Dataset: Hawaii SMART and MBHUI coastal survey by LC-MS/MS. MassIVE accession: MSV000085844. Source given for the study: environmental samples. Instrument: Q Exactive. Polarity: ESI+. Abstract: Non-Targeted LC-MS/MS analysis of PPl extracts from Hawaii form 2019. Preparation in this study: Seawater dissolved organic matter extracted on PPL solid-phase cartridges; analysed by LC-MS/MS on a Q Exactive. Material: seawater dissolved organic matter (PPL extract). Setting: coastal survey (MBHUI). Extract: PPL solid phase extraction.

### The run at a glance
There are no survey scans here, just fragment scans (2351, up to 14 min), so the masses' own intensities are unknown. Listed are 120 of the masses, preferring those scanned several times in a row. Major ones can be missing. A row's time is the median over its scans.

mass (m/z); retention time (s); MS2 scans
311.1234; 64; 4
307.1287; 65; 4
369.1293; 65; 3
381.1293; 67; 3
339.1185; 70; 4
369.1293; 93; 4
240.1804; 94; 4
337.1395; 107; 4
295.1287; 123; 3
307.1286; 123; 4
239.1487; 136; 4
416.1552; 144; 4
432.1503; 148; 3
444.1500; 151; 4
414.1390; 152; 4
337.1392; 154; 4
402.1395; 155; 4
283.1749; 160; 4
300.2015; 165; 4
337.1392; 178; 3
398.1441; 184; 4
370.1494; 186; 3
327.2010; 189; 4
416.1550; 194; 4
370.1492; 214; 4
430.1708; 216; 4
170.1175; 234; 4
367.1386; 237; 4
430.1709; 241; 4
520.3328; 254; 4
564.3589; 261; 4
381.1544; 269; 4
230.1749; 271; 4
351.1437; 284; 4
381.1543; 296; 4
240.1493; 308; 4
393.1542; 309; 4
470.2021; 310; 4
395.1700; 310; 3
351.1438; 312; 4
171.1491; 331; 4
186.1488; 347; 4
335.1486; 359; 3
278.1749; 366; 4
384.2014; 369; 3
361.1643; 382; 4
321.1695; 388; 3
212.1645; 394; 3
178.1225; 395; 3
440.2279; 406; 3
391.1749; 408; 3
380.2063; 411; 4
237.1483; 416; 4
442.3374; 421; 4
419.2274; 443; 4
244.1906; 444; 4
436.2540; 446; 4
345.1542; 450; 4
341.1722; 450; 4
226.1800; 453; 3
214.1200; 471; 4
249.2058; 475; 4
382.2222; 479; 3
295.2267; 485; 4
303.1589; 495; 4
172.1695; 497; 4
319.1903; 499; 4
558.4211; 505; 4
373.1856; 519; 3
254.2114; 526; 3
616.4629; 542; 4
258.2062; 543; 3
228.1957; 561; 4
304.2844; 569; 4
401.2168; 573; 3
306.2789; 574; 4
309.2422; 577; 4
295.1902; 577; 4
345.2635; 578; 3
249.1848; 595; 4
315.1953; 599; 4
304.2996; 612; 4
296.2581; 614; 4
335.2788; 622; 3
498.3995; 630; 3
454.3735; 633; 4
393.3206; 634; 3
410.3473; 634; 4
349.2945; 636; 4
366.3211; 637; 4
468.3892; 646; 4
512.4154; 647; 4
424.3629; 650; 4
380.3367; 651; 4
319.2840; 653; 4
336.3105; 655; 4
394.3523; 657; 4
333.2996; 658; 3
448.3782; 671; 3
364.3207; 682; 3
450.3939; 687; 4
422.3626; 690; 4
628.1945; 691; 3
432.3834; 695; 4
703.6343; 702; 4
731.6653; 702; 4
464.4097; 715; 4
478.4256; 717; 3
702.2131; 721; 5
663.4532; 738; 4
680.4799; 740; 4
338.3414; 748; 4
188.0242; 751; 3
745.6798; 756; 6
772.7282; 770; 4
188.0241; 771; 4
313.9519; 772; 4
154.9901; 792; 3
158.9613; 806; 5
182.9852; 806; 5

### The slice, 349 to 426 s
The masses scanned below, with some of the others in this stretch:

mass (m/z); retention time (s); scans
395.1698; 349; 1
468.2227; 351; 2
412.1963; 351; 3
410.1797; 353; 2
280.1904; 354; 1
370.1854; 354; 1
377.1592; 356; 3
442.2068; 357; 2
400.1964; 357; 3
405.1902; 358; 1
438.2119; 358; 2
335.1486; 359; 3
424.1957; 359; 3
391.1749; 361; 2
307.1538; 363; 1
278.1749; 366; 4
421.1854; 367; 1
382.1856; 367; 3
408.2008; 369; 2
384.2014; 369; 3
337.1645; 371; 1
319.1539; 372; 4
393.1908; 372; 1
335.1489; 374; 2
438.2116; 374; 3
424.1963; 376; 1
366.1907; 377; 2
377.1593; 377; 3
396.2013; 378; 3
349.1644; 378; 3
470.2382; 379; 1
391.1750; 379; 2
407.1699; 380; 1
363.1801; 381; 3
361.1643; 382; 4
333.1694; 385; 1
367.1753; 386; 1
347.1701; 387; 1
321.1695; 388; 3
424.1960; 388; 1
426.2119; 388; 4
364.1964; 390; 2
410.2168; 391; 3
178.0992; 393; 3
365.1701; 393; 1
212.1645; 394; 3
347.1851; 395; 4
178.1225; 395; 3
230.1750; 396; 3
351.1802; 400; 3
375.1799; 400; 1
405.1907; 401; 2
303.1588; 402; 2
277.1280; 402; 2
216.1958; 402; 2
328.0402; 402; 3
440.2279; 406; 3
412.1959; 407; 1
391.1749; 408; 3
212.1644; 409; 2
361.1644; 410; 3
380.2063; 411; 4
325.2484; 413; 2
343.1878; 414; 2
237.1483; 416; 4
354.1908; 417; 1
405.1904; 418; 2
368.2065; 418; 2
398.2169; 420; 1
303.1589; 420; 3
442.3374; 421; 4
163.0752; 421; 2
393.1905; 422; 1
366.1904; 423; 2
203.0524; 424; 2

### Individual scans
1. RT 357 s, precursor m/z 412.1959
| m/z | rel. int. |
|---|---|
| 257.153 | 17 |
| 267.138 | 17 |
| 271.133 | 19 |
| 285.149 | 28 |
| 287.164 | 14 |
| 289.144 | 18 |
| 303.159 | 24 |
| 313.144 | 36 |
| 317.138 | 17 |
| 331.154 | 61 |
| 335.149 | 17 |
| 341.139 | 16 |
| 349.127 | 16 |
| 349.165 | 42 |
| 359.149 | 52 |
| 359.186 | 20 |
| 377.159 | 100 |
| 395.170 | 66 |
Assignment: Ion C20H30NO8+, likely [M+NH4]+ of C20H26O8; structure open. Confidence 0.97.
Annotated peaks:
- 395.170: C20H27O8+ (NH3 lost)
- 349.165: C19H25O6+ (CH5NO2 lost)
- 341.139: C20H21O5+
- 331.154: C19H23O5+
- 317.138: C18H21O5+
- 313.144: C19H21O4+
- 303.159: C18H23O4+
- 289.144: C17H21O4+
- 287.164: C18H23O3+
- 285.149: C18H21O3+
- 271.133: C17H19O3+
- 267.138: C18H19O2+

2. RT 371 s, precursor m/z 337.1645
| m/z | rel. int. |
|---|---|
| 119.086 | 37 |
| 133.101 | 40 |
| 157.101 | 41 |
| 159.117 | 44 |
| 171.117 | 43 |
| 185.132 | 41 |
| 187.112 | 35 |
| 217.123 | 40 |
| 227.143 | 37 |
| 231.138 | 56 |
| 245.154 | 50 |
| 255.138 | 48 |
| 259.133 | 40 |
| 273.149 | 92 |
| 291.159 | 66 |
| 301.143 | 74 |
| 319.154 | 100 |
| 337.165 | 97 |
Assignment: Ion C18H25O6+, likely [M+H]+ of C18H24O6; structure open. Confidence 0.97.
Annotated peaks:
- 337.165: C18H25O6+ (precursor)
- 319.154: C18H23O5+ (H2O lost)
- 291.159: C17H23O4+ (CH2O2 lost)
- 273.149: C17H21O3+ (CH2O2 + H2O lost)
- 259.133: C16H19O3+ (C2H6O3 lost)
- 255.138: C17H19O2+
- 245.154: C16H21O2+ (C2H4O4 lost)
- 231.138: C15H19O2+
- 227.143: C16H19O+
- 217.123: C14H17O2+
- 187.112: C13H15O+
- 185.132: C14H17+
- 171.117: C13H15+
- 159.117: C12H15+
- 157.101: C12H13+
- 133.101: C10H13+
- 119.086: C9H11+

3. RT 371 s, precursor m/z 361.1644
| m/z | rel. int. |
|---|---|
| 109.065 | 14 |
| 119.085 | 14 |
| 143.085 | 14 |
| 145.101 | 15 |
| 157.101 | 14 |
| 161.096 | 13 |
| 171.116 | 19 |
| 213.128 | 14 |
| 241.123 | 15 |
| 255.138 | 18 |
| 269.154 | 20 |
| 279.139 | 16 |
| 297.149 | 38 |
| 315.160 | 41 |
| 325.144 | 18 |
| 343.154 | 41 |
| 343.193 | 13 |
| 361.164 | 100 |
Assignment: Ion formula C20H25O6+; adduct and structure open. Confidence 1.00.
Annotated peaks:
- 361.164: C20H25O6+ (precursor)
- 343.154: C20H23O5+ (H2O lost)
- 325.144: C20H21O4+ (2 H2O lost)
- 315.160: C19H23O4+ (CH2O2 lost)
- 297.149: C19H21O3+ (CH2O2 + H2O lost)
- 279.139: C19H19O2+
- 269.154: C18H21O2+ (C2H4O4 lost)
- 255.138: C17H19O2+
- 241.123: C16H17O2+
- 213.128: C15H17O+
- 161.096: C11H13O+
- 157.101: C12H13+
- 145.101: C11H13+
- 143.085: C11H11+
- 119.085: C9H11+
- 109.065: C7H9O+

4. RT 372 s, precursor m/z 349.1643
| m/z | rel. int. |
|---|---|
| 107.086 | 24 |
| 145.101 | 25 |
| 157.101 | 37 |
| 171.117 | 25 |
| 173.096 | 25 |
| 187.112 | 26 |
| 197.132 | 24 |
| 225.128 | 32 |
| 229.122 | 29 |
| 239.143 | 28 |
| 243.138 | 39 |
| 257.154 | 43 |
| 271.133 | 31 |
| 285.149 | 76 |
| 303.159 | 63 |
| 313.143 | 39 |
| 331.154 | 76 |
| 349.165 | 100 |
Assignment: Ion formula C19H25O6+; adduct and structure open. Confidence 1.00.
Annotated peaks:
- 349.165: C19H25O6+ (precursor)
- 331.154: C19H23O5+ (H2O lost)
- 313.143: C19H21O4+ (2 H2O lost)
- 303.159: C18H23O4+ (CH2O2 lost)
- 285.149: C18H21O3+ (CH2O2 + H2O lost)
- 271.133: C17H19O3+ (C2H6O3 lost)
- 257.154: C17H21O2+ (C2H4O4 lost)
- 243.138: C16H19O2+
- 239.143: C17H19O+
- 229.122: C15H17O2+
- 225.128: C16H17O+
- 197.132: C15H17+
- 187.112: C13H15O+
- 173.096: C12H13O+
- 171.117: C13H15+
- 157.101: C12H13+
- 145.101: C11H13+
- 107.086: C8H11+

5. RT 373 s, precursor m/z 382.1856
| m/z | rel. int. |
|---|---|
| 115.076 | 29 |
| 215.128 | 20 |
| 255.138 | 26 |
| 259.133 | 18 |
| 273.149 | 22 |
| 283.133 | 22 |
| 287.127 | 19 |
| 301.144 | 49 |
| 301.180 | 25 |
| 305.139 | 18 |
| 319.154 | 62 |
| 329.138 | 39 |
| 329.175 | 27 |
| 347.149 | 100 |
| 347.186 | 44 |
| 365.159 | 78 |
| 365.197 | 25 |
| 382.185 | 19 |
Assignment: Ion C19H28NO7+, likely [M+NH4]+ of C19H24O7; structure open. Confidence 0.94.
Annotated peaks:
- 382.185: C19H28NO7+ (precursor)
- 347.149: C19H23O6+ (H2O + NH3 lost)
- 319.154: C18H23O5+ (CH5NO2 lost)
- 305.139: C17H21O5+ (C2H7NO2 lost)
- 301.144: C18H21O4+
- 283.133: C18H19O3+
- 273.149: C17H21O3+
- 259.133: C16H19O3+
- 215.128: C11H19O4+
- 115.076: C6H11O2+

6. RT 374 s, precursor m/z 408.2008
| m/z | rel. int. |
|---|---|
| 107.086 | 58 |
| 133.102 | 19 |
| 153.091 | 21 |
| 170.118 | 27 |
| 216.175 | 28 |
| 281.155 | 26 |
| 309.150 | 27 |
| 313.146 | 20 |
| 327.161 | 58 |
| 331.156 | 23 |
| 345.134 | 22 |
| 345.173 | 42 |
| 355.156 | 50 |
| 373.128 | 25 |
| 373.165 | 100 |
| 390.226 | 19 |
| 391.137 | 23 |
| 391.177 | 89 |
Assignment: Ion formula C21H30NO7+; adduct and structure open. Confidence 0.97.
Annotated peaks:
- 391.177: C21H27O7+ (NH3 lost)
- 373.165: C21H25O6+ (H2O + NH3 lost)
- 345.134: C19H21O6+
- 331.156: C19H23O5+ (C2H7NO2 lost)
- 309.150: C20H21O3+
- 281.155: C19H21O2+
- 216.175: C15H22N+
- 170.118: C9H16NO2+
- 153.091: C9H13O2+
- 133.102: C10H13+
- 107.086: C8H11+

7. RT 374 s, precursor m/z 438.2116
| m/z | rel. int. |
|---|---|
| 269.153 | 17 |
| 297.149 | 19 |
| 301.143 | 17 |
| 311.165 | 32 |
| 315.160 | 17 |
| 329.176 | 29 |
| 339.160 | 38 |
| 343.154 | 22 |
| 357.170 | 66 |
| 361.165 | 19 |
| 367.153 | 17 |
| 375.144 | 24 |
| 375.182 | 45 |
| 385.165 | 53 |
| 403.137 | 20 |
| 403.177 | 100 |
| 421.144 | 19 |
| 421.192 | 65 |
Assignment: Ion C22H32NO8+, likely [M+NH4]+ of C22H28O8; structure open. Confidence 0.94.
Annotated peaks:
- 403.177: C22H27O7+ (H2O + NH3 lost)
- 385.165: C22H25O6+ (2 H2O + NH3 lost)
- 375.182: C21H27O6+ (CH5NO2 lost)
- 375.144: C20H23O7+
- 361.165: C20H25O6+ (C2H7NO2 lost)
- 357.170: C21H25O5+
- 343.154: C20H23O5+
- 339.160: C21H23O4+
- 329.176: C20H25O4+
- 315.160: C19H23O4+
- 311.165: C20H23O3+
- 297.149: C19H21O3+

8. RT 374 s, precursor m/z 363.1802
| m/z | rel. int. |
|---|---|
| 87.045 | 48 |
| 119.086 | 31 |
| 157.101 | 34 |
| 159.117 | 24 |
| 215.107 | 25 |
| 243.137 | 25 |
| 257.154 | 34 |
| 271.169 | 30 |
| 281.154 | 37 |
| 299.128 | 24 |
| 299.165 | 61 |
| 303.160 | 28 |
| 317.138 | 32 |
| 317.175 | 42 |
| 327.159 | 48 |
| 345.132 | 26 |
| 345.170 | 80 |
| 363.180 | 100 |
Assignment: Ion formula C20H27O6+; adduct and structure open. Confidence 1.00.
Annotated peaks:
- 363.180: C20H27O6+ (precursor)
- 345.170: C20H25O5+ (H2O lost)
- 327.159: C20H23O4+ (2 H2O lost)
- 317.175: C19H25O4+ (CH2O2 lost)
- 317.138: C18H21O5+ (C2H6O lost)
- 303.160: C18H23O4+ (C2H4O2 lost)
- 299.165: C19H23O3+ (CH2O2 + H2O lost)
- 299.128: C18H19O4+
- 281.154: C19H21O2+
- 257.154: C17H21O2+
- 215.107: C14H15O2+
- 159.117: C12H15+
- 157.101: C12H13+
- 119.086: C9H11+
- 87.045: C4H7O2+

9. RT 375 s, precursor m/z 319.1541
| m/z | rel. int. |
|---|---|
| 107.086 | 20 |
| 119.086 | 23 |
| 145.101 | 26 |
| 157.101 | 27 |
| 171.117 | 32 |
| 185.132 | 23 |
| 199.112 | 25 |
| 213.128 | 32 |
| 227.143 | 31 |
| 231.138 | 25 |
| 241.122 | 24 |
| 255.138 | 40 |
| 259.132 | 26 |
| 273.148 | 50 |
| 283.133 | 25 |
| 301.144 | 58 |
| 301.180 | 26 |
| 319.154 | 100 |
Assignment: Ion formula C18H23O5+; adduct and structure open. Confidence 1.00.
Annotated peaks:
- 319.154: C18H23O5+ (precursor)
- 301.144: C18H21O4+ (H2O lost)
- 283.133: C18H19O3+ (2 H2O lost)
- 273.148: C17H21O3+ (CH2O2 lost)
- 255.138: C17H19O2+ (CH2O2 + H2O lost)
- 241.122: C16H17O2+ (C2H6O3 lost)
- 231.138: C15H19O2+ (C3H4O3 lost)
- 213.128: C15H17O+
- 199.112: C14H15O+
- 185.132: C14H17+
- 171.117: C13H15+
- 157.101: C12H13+
- 145.101: C11H13+
- 119.086: C9H11+
- 107.086: C8H11+

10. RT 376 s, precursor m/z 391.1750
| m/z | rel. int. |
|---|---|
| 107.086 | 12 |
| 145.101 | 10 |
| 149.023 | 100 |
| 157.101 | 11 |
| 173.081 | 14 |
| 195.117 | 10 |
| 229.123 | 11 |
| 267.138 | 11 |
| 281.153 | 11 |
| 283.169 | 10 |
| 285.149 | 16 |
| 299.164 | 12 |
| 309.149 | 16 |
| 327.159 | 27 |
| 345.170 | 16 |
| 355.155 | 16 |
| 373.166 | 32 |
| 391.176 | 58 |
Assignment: Ion formula C21H27O7+; adduct and structure open. Confidence 1.00.
Annotated peaks:
- 391.176: C21H27O7+ (precursor)
- 373.166: C21H25O6+ (H2O lost)
- 355.155: C21H23O5+ (2 H2O lost)
- 345.170: C20H25O5+ (CH2O2 lost)
- 327.159: C20H23O4+ (CH2O2 + H2O lost)
- 309.149: C20H21O3+
- 299.164: C19H23O3+ (C2H4O4 lost)
- 285.149: C18H21O3+
- 267.138: C18H19O2+
- 229.123: C15H17O2+
- 195.117: C15H15+
- 173.081: C8H13O4+
- 157.101: C12H13+
- 149.023: C8H5O3+
- 145.101: C11H13+
- 107.086: C8H11+

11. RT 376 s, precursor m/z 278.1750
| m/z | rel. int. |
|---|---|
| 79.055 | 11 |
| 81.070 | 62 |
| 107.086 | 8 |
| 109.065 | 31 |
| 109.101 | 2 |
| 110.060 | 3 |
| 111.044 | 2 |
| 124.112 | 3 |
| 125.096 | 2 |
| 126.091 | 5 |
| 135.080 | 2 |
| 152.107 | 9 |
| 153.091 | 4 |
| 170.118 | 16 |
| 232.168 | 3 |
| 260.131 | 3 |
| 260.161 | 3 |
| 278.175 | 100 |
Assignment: Ion formula C16H24NO3+; adduct and structure open. Confidence 1.00.
Annotated peaks:
- 278.175: C16H24NO3+ (precursor)
- 170.118: C9H16NO2+
- 153.091: C9H13O2+
- 152.107: C9H14NO+
- 126.091: C7H12NO+
- 124.112: C8H14N+
- 110.060: C6H8NO+
- 109.065: C7H9O+
- 107.086: C8H11+
- 81.070: C6H9+
- 79.055: C6H7+

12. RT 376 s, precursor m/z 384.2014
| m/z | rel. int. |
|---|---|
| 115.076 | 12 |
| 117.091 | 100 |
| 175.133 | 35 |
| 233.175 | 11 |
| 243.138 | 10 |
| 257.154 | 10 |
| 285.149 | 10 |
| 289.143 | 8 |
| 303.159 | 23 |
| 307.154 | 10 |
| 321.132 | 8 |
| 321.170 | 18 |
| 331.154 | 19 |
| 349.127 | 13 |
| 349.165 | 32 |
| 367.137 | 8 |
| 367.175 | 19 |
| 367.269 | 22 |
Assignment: Ion C19H30NO7+, likely [M+NH4]+ of C19H26O7; structure open. Confidence 0.97.
Annotated peaks:
- 349.165: C19H25O6+ (H2O + NH3 lost)
- 331.154: C19H23O5+ (2 H2O + NH3 lost)
- 321.170: C18H25O5+ (CH5NO2 lost)
- 307.154: C17H23O5+ (C2H7NO2 lost)
- 303.159: C18H23O4+
- 289.143: C17H21O4+
- 285.149: C18H21O3+
- 257.154: C17H21O2+
- 233.175: C12H25O4+
- 175.133: C9H19O3+
- 117.091: C6H13O2+
- 115.076: C6H11O2+

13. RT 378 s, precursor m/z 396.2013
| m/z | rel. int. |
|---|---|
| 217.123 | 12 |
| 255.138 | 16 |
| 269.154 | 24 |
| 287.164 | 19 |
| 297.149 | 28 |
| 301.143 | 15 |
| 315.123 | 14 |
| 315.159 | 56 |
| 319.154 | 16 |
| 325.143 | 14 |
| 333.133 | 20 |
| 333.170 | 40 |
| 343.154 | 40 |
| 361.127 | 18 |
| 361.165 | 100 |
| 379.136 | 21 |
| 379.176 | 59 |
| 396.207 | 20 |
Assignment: Ion C20H30NO7+, likely [M+NH4]+ of C20H26O7; structure open. Confidence 0.97.
Annotated peaks:
- 396.207: C20H30NO7+ (precursor)
- 379.176: C20H27O7+ (NH3 lost)
- 361.165: C20H25O6+ (H2O + NH3 lost)
- 333.170: C19H25O5+ (CH5NO2 lost)
- 315.123: C18H19O5+
- 297.149: C19H21O3+
- 287.164: C18H23O3+
- 269.154: C18H21O2+
- 255.138: C17H19O2+
- 217.123: C14H17O2+

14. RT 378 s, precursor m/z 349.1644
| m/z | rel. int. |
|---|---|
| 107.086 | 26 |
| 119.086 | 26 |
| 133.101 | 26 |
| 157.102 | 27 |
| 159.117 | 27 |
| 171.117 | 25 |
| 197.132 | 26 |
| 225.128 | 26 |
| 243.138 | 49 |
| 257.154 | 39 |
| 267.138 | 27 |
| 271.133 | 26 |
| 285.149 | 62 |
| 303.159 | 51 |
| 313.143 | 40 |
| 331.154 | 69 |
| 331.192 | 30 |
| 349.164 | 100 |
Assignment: Ion formula C19H25O6+; adduct and structure open. Confidence 1.00.
Annotated peaks:
- 349.164: C19H25O6+ (precursor)
- 331.154: C19H23O5+ (H2O lost)
- 313.143: C19H21O4+ (2 H2O lost)
- 303.159: C18H23O4+ (CH2O2 lost)
- 285.149: C18H21O3+ (CH2O2 + H2O lost)
- 271.133: C17H19O3+ (C2H6O3 lost)
- 267.138: C18H19O2+
- 257.154: C17H21O2+ (C2H4O4 lost)
- 243.138: C16H19O2+
- 225.128: C16H17O+
- 197.132: C15H17+
- 171.117: C13H15+
- 159.117: C12H15+
- 157.102: C12H13+
- 133.101: C10H13+
- 119.086: C9H11+
- 107.086: C8H11+

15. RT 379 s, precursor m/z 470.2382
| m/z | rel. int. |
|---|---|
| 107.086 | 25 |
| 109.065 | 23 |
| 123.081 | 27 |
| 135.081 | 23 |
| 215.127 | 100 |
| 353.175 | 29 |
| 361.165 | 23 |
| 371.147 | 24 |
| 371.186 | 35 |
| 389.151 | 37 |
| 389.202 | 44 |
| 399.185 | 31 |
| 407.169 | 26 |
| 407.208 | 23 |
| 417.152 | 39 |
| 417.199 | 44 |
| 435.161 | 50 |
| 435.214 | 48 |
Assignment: Tentative composition C23H36NO9+. This spectrum alone may not be enough to confirm it. Confidence 0.56.
Annotated peaks:
- 407.208: C22H31O7+ (CH5NO2 lost)
- 371.186: C22H27O5+
- 361.165: C20H25O6+
- 353.175: C22H25O4+
- 135.081: C9H11O+
- 123.081: C8H11O+
- 109.065: C7H9O+
- 107.086: C8H11+

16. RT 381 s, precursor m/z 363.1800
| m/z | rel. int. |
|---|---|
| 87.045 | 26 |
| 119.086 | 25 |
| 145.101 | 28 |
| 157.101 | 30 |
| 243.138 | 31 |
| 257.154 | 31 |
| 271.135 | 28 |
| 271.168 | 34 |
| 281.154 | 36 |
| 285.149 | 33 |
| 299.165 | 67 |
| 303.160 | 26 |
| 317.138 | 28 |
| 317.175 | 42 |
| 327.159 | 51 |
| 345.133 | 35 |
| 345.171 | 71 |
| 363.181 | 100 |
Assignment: Ion C20H27O6+, likely [M+H]+ of C20H26O6; structure open. Confidence 0.91.
Annotated peaks:
- 363.181: C20H27O6+ (precursor)
- 345.171: C20H25O5+ (H2O lost)
- 327.159: C20H23O4+ (2 H2O lost)
- 317.175: C19H25O4+ (CH2O2 lost)
- 303.160: C18H23O4+ (C2H4O2 lost)
- 299.165: C19H23O3+ (CH2O2 + H2O lost)
- 285.149: C18H21O3+ (C2H6O3 lost)
- 281.154: C19H21O2+
- 257.154: C17H21O2+
- 243.138: C16H19O2+
- 157.101: C12H13+
- 145.101: C11H13+
- 119.086: C9H11+
- 87.045: C4H7O2+

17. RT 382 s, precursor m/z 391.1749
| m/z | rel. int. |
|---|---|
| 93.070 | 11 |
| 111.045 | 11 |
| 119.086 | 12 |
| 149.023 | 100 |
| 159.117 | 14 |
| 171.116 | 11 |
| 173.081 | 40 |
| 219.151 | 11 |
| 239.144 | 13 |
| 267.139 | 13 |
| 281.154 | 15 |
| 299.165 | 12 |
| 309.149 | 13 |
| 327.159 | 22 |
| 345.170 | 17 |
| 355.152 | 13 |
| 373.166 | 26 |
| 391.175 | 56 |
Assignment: Ion formula C21H27O7+; adduct and structure open. Confidence 1.00.
Annotated peaks:
- 391.175: C21H27O7+ (precursor)
- 373.166: C21H25O6+ (H2O lost)
- 345.170: C20H25O5+ (CH2O2 lost)
- 327.159: C20H23O4+ (CH2O2 + H2O lost)
- 309.149: C20H21O3+
- 299.165: C19H23O3+ (C2H4O4 lost)
- 281.154: C19H21O2+
- 267.139: C18H19O2+
- 239.144: C17H19O+
- 173.081: C8H13O4+
- 171.116: C13H15+
- 159.117: C12H15+
- 149.023: C8H5O3+
- 119.086: C9H11+
- 111.045: C6H7O2+
- 93.070: C7H9+

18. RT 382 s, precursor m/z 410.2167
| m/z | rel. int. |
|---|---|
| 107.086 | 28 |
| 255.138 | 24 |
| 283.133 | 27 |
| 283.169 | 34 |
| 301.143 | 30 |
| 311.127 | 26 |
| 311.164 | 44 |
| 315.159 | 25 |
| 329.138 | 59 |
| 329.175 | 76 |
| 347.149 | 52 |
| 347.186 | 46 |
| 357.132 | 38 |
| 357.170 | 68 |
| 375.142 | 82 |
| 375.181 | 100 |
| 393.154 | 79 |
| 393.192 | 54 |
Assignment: Mass differences fit NH3 to 393.192, H2O + NH3 to 375.181. Low-mass fragments fit 107.086 C8H11+. No formula scored well. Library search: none.

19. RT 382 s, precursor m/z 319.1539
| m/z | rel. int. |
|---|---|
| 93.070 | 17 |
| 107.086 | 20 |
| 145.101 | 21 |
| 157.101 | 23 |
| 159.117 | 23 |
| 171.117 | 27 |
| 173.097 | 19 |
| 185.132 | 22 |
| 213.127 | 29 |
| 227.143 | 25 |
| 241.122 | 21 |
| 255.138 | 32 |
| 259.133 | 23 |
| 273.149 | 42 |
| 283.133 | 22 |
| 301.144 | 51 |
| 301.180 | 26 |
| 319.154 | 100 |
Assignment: Ion formula C18H23O5+; adduct and structure open. Confidence 1.00.
Annotated peaks:
- 319.154: C18H23O5+ (precursor)
- 301.144: C18H21O4+ (H2O lost)
- 283.133: C18H19O3+ (2 H2O lost)
- 273.149: C17H21O3+ (CH2O2 lost)
- 259.133: C16H19O3+ (C2H4O2 lost)
- 255.138: C17H19O2+ (CH2O2 + H2O lost)
- 213.127: C15H17O+
- 185.132: C14H17+
- 173.097: C12H13O+
- 171.117: C13H15+
- 159.117: C12H15+
- 157.101: C12H13+
- 145.101: C11H13+
- 107.086: C8H11+
- 93.070: C7H9+

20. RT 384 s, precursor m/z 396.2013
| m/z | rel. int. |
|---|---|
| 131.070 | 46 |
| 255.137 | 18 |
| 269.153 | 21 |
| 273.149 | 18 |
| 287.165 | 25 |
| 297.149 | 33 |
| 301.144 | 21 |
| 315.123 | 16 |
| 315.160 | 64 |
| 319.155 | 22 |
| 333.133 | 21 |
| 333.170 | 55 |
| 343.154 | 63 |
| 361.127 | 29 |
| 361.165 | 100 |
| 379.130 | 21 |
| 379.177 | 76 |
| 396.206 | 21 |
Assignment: Ion C20H30NO7+, likely [M+NH4]+ of C20H26O7; structure open. Confidence 0.96.
Annotated peaks:
- 396.206: C20H30NO7+ (precursor)
- 379.177: C20H27O7+ (NH3 lost)
- 361.165: C20H25O6+ (H2O + NH3 lost)
- 343.154: C20H23O5+ (2 H2O + NH3 lost)
- 333.170: C19H25O5+ (CH5NO2 lost)
- 319.155: C18H23O5+ (C2H7NO2 lost)
- 315.160: C19H23O4+
- 315.123: C18H19O5+
- 301.144: C18H21O4+
- 297.149: C19H21O3+
- 287.165: C18H23O3+
- 273.149: C17H21O3+
- 131.070: C6H11O3+

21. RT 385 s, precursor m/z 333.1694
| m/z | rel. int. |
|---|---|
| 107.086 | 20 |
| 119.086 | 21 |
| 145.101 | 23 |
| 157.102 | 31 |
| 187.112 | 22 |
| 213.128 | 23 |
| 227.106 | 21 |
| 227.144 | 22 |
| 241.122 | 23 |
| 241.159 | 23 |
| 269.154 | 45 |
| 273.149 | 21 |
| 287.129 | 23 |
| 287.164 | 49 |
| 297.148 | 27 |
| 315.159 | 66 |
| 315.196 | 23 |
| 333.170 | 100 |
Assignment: Ion formula C19H25O5+; adduct and structure open. Confidence 1.00.
Annotated peaks:
- 333.170: C19H25O5+ (precursor)
- 315.159: C19H23O4+ (H2O lost)
- 287.164: C18H23O3+ (CH2O2 lost)
- 287.129: C17H19O4+ (C2H6O lost)
- 273.149: C17H21O3+ (C2H4O2 lost)
- 269.154: C18H21O2+ (CH2O2 + H2O lost)
- 241.159: C17H21O+ (C2H4O4 lost)
- 241.122: C16H17O2+ (C3H8O3 lost)
- 227.144: C16H19O+
- 227.106: C15H15O2+
- 213.128: C15H17O+
- 187.112: C13H15O+
- 157.102: C12H13+
- 145.101: C11H13+
- 119.086: C9H11+
- 107.086: C8H11+

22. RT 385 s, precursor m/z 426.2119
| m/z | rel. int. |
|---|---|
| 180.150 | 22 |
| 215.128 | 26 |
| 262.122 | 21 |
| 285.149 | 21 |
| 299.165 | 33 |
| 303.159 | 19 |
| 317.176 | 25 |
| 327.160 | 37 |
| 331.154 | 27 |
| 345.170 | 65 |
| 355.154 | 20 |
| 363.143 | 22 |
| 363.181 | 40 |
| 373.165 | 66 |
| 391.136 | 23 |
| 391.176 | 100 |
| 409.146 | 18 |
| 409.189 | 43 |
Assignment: Ion C21H32NO8+, likely [M+NH4]+ of C21H28O8; structure open. Confidence 0.94.
Annotated peaks:
- 391.176: C21H27O7+ (H2O + NH3 lost)
- 373.165: C21H25O6+ (2 H2O + NH3 lost)
- 363.181: C20H27O6+ (CH5NO2 lost)
- 355.154: C21H23O5+
- 345.170: C20H25O5+
- 327.160: C20H23O4+
- 317.176: C19H25O4+
- 303.159: C18H23O4+
- 299.165: C19H23O3+
- 285.149: C18H21O3+
- 215.128: C11H19O4+

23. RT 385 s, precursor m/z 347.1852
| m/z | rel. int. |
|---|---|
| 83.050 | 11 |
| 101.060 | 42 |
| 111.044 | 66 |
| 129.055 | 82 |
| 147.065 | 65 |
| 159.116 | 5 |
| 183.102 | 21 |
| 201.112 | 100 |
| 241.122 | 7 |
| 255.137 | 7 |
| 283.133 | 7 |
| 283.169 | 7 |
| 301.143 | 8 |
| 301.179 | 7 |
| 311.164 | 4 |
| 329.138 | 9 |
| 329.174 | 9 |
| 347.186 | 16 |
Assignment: Ion formula C20H27O5+; adduct and structure open. Confidence 1.00.
Annotated peaks:
- 347.186: C20H27O5+ (precursor)
- 283.133: C18H19O3+
- 241.122: C16H17O2+
- 201.112: C10H17O4+
- 183.102: C10H15O3+
- 159.116: C12H15+
- 147.065: C6H11O4+
- 129.055: C6H9O3+
- 111.044: C6H7O2+
- 101.060: C5H9O2+
- 83.050: C5H7O+

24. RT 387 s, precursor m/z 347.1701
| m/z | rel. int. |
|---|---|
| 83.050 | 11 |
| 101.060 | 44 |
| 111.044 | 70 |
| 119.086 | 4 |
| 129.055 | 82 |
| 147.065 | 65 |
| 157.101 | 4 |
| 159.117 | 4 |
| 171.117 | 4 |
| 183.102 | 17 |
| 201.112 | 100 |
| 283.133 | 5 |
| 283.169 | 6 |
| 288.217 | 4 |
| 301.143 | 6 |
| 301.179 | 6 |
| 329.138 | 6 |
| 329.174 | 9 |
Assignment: Ion C16H27O8+, likely [M+H]+ of C16H26O8; structure open. Confidence 0.89.
Ranked candidates for C16H26O8 [M+H]+:
- 6-[4-(5-carboxypentanoyloxy)butoxy]-6-oxohexanoic acid, O=C(O)CCCCC(=O)OCCCCOC(=O)CCCCC(=O)O 0.46
- 6-[3-(5-carboxypentanoyloxy)butoxy]-6-oxohexanoic acid, CC(CCOC(=O)CCCCC(=O)O)OC(=O)CCCCC(=O)O 0.15
- CC(COC(=O)CCCCC(=O)O)COC(=O)CCCCC(=O)O 0.05
- other 0.34
Annotated peaks:
- 201.112: C10H17O4+
- 183.102: C10H15O3+
- 171.117: C13H15+
- 159.117: C12H15+
- 147.065: C6H11O4+
- 129.055: C6H9O3+
- 119.086: C9H11+
- 111.044: C6H7O2+
- 101.060: C5H9O2+
- 83.050: C5H7O+

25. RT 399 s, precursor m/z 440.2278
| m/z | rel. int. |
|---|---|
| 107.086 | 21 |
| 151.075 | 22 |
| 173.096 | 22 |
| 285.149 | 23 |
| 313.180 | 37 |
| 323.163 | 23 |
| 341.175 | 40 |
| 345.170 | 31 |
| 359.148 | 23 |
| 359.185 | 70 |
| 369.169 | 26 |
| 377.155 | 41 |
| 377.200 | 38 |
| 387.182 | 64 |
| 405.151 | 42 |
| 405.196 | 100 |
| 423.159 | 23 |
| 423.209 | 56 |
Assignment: Ion C22H34NO8+, likely [M+NH4]+ of C22H30O8; structure open. A better scan would help confirm this. Confidence 0.92.
Annotated peaks:
- 387.182: C22H27O6+ (2 H2O + NH3 lost)
- 359.185: C21H27O5+
- 341.175: C21H25O4+
- 313.180: C20H25O3+
- 173.096: C12H13O+
- 151.075: C9H11O2+
- 107.086: C8H11+

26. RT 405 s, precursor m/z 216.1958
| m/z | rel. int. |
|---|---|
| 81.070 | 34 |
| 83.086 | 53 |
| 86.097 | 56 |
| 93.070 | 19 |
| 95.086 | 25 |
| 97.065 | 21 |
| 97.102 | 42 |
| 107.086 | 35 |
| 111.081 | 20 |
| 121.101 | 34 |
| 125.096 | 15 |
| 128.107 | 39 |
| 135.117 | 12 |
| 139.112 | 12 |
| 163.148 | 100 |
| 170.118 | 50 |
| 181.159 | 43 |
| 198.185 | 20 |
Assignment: Ion C12H26NO2+, likely [M+H]+ of C12H25NO2; structure open. Confidence 0.88.
Ranked candidates for C12H25NO2 [M+H]+:
- 12-hydroxydodecanamide, NC(=O)CCCCCCCCCCCO 0.16
- 12-Aminododecanoic acid, NCCCCCCCCCCCC(=O)O 0.04
- other 0.80
Annotated peaks:
- 198.185: C12H24NO+ (H2O lost)
- 181.159: C12H21O+ (H2O + NH3 lost)
- 163.148: C12H19+ (2 H2O + NH3 lost)
- 139.112: C9H15O+
- 135.117: C10H15+
- 128.107: C7H14NO+ (C5H12O lost)
- 121.101: C9H13+
- 111.081: C7H11O+
- 107.086: C8H11+
- 97.102: C7H13+
- 97.065: C6H9O+
- 95.086: C7H11+
- 93.070: C7H9+
- 86.097: C5H12N+
- 83.086: C6H11+
- 81.070: C6H9+

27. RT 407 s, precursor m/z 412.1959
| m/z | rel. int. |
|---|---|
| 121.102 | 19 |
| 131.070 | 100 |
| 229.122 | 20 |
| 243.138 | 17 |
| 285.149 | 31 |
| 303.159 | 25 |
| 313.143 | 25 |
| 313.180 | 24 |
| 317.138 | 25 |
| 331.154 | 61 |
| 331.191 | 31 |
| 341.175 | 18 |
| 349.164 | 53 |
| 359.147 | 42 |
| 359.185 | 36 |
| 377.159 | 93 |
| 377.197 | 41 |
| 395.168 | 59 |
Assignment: Ion C20H30NO8+, likely [M+NH4]+ of C20H26O8; structure open.

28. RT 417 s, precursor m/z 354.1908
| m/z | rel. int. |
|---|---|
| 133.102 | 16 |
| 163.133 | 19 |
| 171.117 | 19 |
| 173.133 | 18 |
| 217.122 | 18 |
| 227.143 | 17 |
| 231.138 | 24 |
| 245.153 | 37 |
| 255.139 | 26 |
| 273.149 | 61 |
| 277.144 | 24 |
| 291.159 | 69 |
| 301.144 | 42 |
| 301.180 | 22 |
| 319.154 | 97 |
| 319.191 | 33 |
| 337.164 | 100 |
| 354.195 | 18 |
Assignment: Ion C18H28NO6+, likely [M+NH4]+ of C18H24O6; structure open. Confidence 0.96.
Annotated peaks:
- 354.195: C18H28NO6+ (precursor)
- 319.154: C18H23O5+ (H2O + NH3 lost)
- 301.144: C18H21O4+ (2 H2O + NH3 lost)
- 291.159: C17H23O4+ (CH5NO2 lost)
- 277.144: C16H21O4+ (C2H7NO2 lost)
- 273.149: C17H21O3+
- 255.139: C17H19O2+
- 231.138: C15H19O2+
- 227.143: C16H19O+
- 173.133: C13H17+
- 171.117: C13H15+
- 163.133: C8H19O3+
- 133.102: C10H13+

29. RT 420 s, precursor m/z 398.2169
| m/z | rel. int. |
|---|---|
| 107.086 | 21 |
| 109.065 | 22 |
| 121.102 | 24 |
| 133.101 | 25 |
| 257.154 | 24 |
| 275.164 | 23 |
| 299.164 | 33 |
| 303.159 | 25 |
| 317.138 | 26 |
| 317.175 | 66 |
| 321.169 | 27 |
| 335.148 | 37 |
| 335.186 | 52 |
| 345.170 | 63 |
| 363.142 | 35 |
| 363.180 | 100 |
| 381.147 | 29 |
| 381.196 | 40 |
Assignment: Ion C20H32NO7+, likely [M+NH4]+ of C20H28O7; structure open. Confidence 0.90.
Annotated peaks:
- 363.180: C20H27O6+ (H2O + NH3 lost)
- 345.170: C20H25O5+ (2 H2O + NH3 lost)
- 335.186: C19H27O5+ (CH5NO2 lost)
- 303.159: C18H23O4+
- 299.164: C19H23O3+
- 257.154: C17H21O2+
- 133.101: C10H13+
- 121.102: C9H13+
- 109.065: C7H9O+
- 107.086: C8H11+

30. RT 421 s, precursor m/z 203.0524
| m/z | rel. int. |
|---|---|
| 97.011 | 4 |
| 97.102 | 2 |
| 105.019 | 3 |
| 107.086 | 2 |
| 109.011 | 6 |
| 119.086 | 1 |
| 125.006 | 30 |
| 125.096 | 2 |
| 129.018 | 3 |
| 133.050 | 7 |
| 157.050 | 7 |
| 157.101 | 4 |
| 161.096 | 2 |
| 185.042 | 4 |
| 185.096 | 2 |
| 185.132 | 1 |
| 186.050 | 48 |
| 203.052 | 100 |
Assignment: [M+H]+ of C12H10OS; best candidate, uncertain: Diphenylsulfoxide, [O-][S+](c1ccccc1)c1ccccc1. Confidence 0.62. Class: Benzene and substituted derivatives.
Ranked candidates for C12H10OS [M+H]+:
- Diphenylsulfoxide, [O-][S+](c1ccccc1)c1ccccc1 0.62
- other 0.38
Annotated peaks:
- 203.052: C12H11OS+ (precursor)
- 186.050: C12H10S+•
- 185.042: C12H9S+ (H2O lost)
- 125.006: C6H5OS+ (C6H6 lost)
- 109.011: C6H5S+ (C6H6O lost)
- 97.011: C5H5S+

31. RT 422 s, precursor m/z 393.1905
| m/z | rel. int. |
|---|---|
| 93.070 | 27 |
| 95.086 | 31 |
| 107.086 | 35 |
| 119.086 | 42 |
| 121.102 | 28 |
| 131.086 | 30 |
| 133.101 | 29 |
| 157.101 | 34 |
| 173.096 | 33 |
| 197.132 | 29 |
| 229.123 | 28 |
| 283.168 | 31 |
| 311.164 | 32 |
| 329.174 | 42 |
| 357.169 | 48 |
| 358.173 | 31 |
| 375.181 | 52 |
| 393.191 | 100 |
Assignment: Ion C21H29O7+, likely [M+H]+ of C21H28O7; structure open. Confidence 0.85.
Annotated peaks:
- 393.191: C21H29O7+ (precursor)
- 375.181: C21H27O6+ (H2O lost)
- 229.123: C15H17O2+
- 197.132: C15H17+
- 173.096: C12H13O+
- 133.101: C10H13+
- 131.086: C10H11+
- 121.102: C9H13+
- 119.086: C9H11+
- 107.086: C8H11+
- 95.086: C7H11+
- 93.070: C7H9+

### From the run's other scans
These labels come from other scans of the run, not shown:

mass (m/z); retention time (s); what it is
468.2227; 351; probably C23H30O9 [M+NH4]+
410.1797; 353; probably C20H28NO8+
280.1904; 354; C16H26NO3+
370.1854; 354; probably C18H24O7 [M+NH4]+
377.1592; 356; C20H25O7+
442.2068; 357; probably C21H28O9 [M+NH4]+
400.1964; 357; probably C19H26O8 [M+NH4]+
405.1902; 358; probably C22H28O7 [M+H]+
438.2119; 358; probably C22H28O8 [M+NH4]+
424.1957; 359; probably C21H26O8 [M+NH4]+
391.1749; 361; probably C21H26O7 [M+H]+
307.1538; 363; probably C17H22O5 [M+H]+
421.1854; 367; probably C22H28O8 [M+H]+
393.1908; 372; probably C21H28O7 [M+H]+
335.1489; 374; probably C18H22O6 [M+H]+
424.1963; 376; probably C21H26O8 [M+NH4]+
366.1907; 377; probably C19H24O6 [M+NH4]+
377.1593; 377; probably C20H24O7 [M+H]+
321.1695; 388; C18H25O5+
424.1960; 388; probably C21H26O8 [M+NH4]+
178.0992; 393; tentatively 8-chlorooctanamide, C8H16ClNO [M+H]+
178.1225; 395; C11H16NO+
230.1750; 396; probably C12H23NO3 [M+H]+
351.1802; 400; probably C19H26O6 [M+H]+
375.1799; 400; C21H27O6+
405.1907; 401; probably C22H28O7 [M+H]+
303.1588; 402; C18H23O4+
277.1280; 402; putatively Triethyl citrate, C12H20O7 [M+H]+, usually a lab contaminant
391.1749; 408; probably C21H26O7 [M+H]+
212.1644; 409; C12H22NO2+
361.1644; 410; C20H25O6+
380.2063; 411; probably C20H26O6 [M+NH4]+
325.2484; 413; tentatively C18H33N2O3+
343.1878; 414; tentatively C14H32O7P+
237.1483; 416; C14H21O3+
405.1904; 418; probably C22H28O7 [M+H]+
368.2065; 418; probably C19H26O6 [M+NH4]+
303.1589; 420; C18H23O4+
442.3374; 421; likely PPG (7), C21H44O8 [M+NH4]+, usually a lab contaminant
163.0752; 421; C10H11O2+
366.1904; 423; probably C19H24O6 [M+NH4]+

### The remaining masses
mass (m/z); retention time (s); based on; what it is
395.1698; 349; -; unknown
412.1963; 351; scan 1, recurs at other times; probably C20H26O8 [M+NH4]+ (perhaps background, or a peak's tail)
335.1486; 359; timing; probably [M+H-H2O]+ of the molecule that gives 370.1854 (C18H24O7)
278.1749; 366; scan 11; C16H24NO3+
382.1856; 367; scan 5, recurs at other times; probably C19H24O7 [M+NH4]+ (perhaps background, or a peak's tail)
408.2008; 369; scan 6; C21H30NO7+
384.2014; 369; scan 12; probably C19H26O7 [M+NH4]+
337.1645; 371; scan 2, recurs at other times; probably C18H24O6 [M+H]+ (perhaps background, or a peak's tail)
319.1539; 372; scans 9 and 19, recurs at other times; C18H23O5+ (perhaps background, or a peak's tail)
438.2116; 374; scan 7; probably C22H28O8 [M+NH4]+
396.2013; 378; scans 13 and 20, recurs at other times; probably C20H26O7 [M+NH4]+ (perhaps background, or a peak's tail)
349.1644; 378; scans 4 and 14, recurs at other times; C19H25O6+ (perhaps background, or a peak's tail)
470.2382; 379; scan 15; tentatively C23H36NO9+
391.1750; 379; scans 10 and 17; C21H27O7+
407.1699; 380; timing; probably [M+H]+ of the molecule that gives 424.1963 (C21H26O8)
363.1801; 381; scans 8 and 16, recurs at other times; probably C20H26O6 [M+H]+ (perhaps background, or a peak's tail)
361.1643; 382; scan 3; C20H25O6+
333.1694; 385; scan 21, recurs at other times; C19H25O5+ (perhaps background, or a peak's tail)
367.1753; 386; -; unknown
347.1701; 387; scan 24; probably C16H26O8 [M+H]+
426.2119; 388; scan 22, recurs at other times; probably C21H28O8 [M+NH4]+ (perhaps background, or a peak's tail)
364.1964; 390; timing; probably [M+NH4]+ of the molecule that gives 347.1701 (C16H26O8)
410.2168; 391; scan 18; unknown
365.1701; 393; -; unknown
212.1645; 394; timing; probably [M+H-H2O]+ of the molecule that gives 230.1750 (C12H23NO3)
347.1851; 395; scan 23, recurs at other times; C20H27O5+ (perhaps background, or a peak's tail)
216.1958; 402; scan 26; probably C12H25NO2 [M+H]+
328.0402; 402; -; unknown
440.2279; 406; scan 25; probably C22H30O8 [M+NH4]+
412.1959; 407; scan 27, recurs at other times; probably C20H26O8 [M+NH4]+ (perhaps background, or a peak's tail)
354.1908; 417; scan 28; probably C18H24O6 [M+NH4]+
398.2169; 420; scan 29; probably C20H28O7 [M+NH4]+
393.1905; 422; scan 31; probably C21H28O7 [M+H]+
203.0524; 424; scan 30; tentatively Diphenylsulfoxide, C12H10OS [M+H]+, usually a lab contaminant

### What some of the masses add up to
- At 354 s, 2 masses probably come from one molecule, C18H24O7: 370.1854 [M+NH4]+ and 335.1486 [M+H-H2O]+.
- At 376 s, 2 masses probably come from one molecule, C21H26O8: 424.1963 [M+NH4]+ and 407.1699 [M+H]+.
- At 387 s, 2 masses probably come from one molecule, C16H26O8: 347.1701 [M+H]+ and 364.1964 [M+NH4]+.
- At 396 s, 2 masses probably come from one molecule, C12H23NO3: 230.1750 [M+H]+ and 212.1645 [M+H-H2O]+.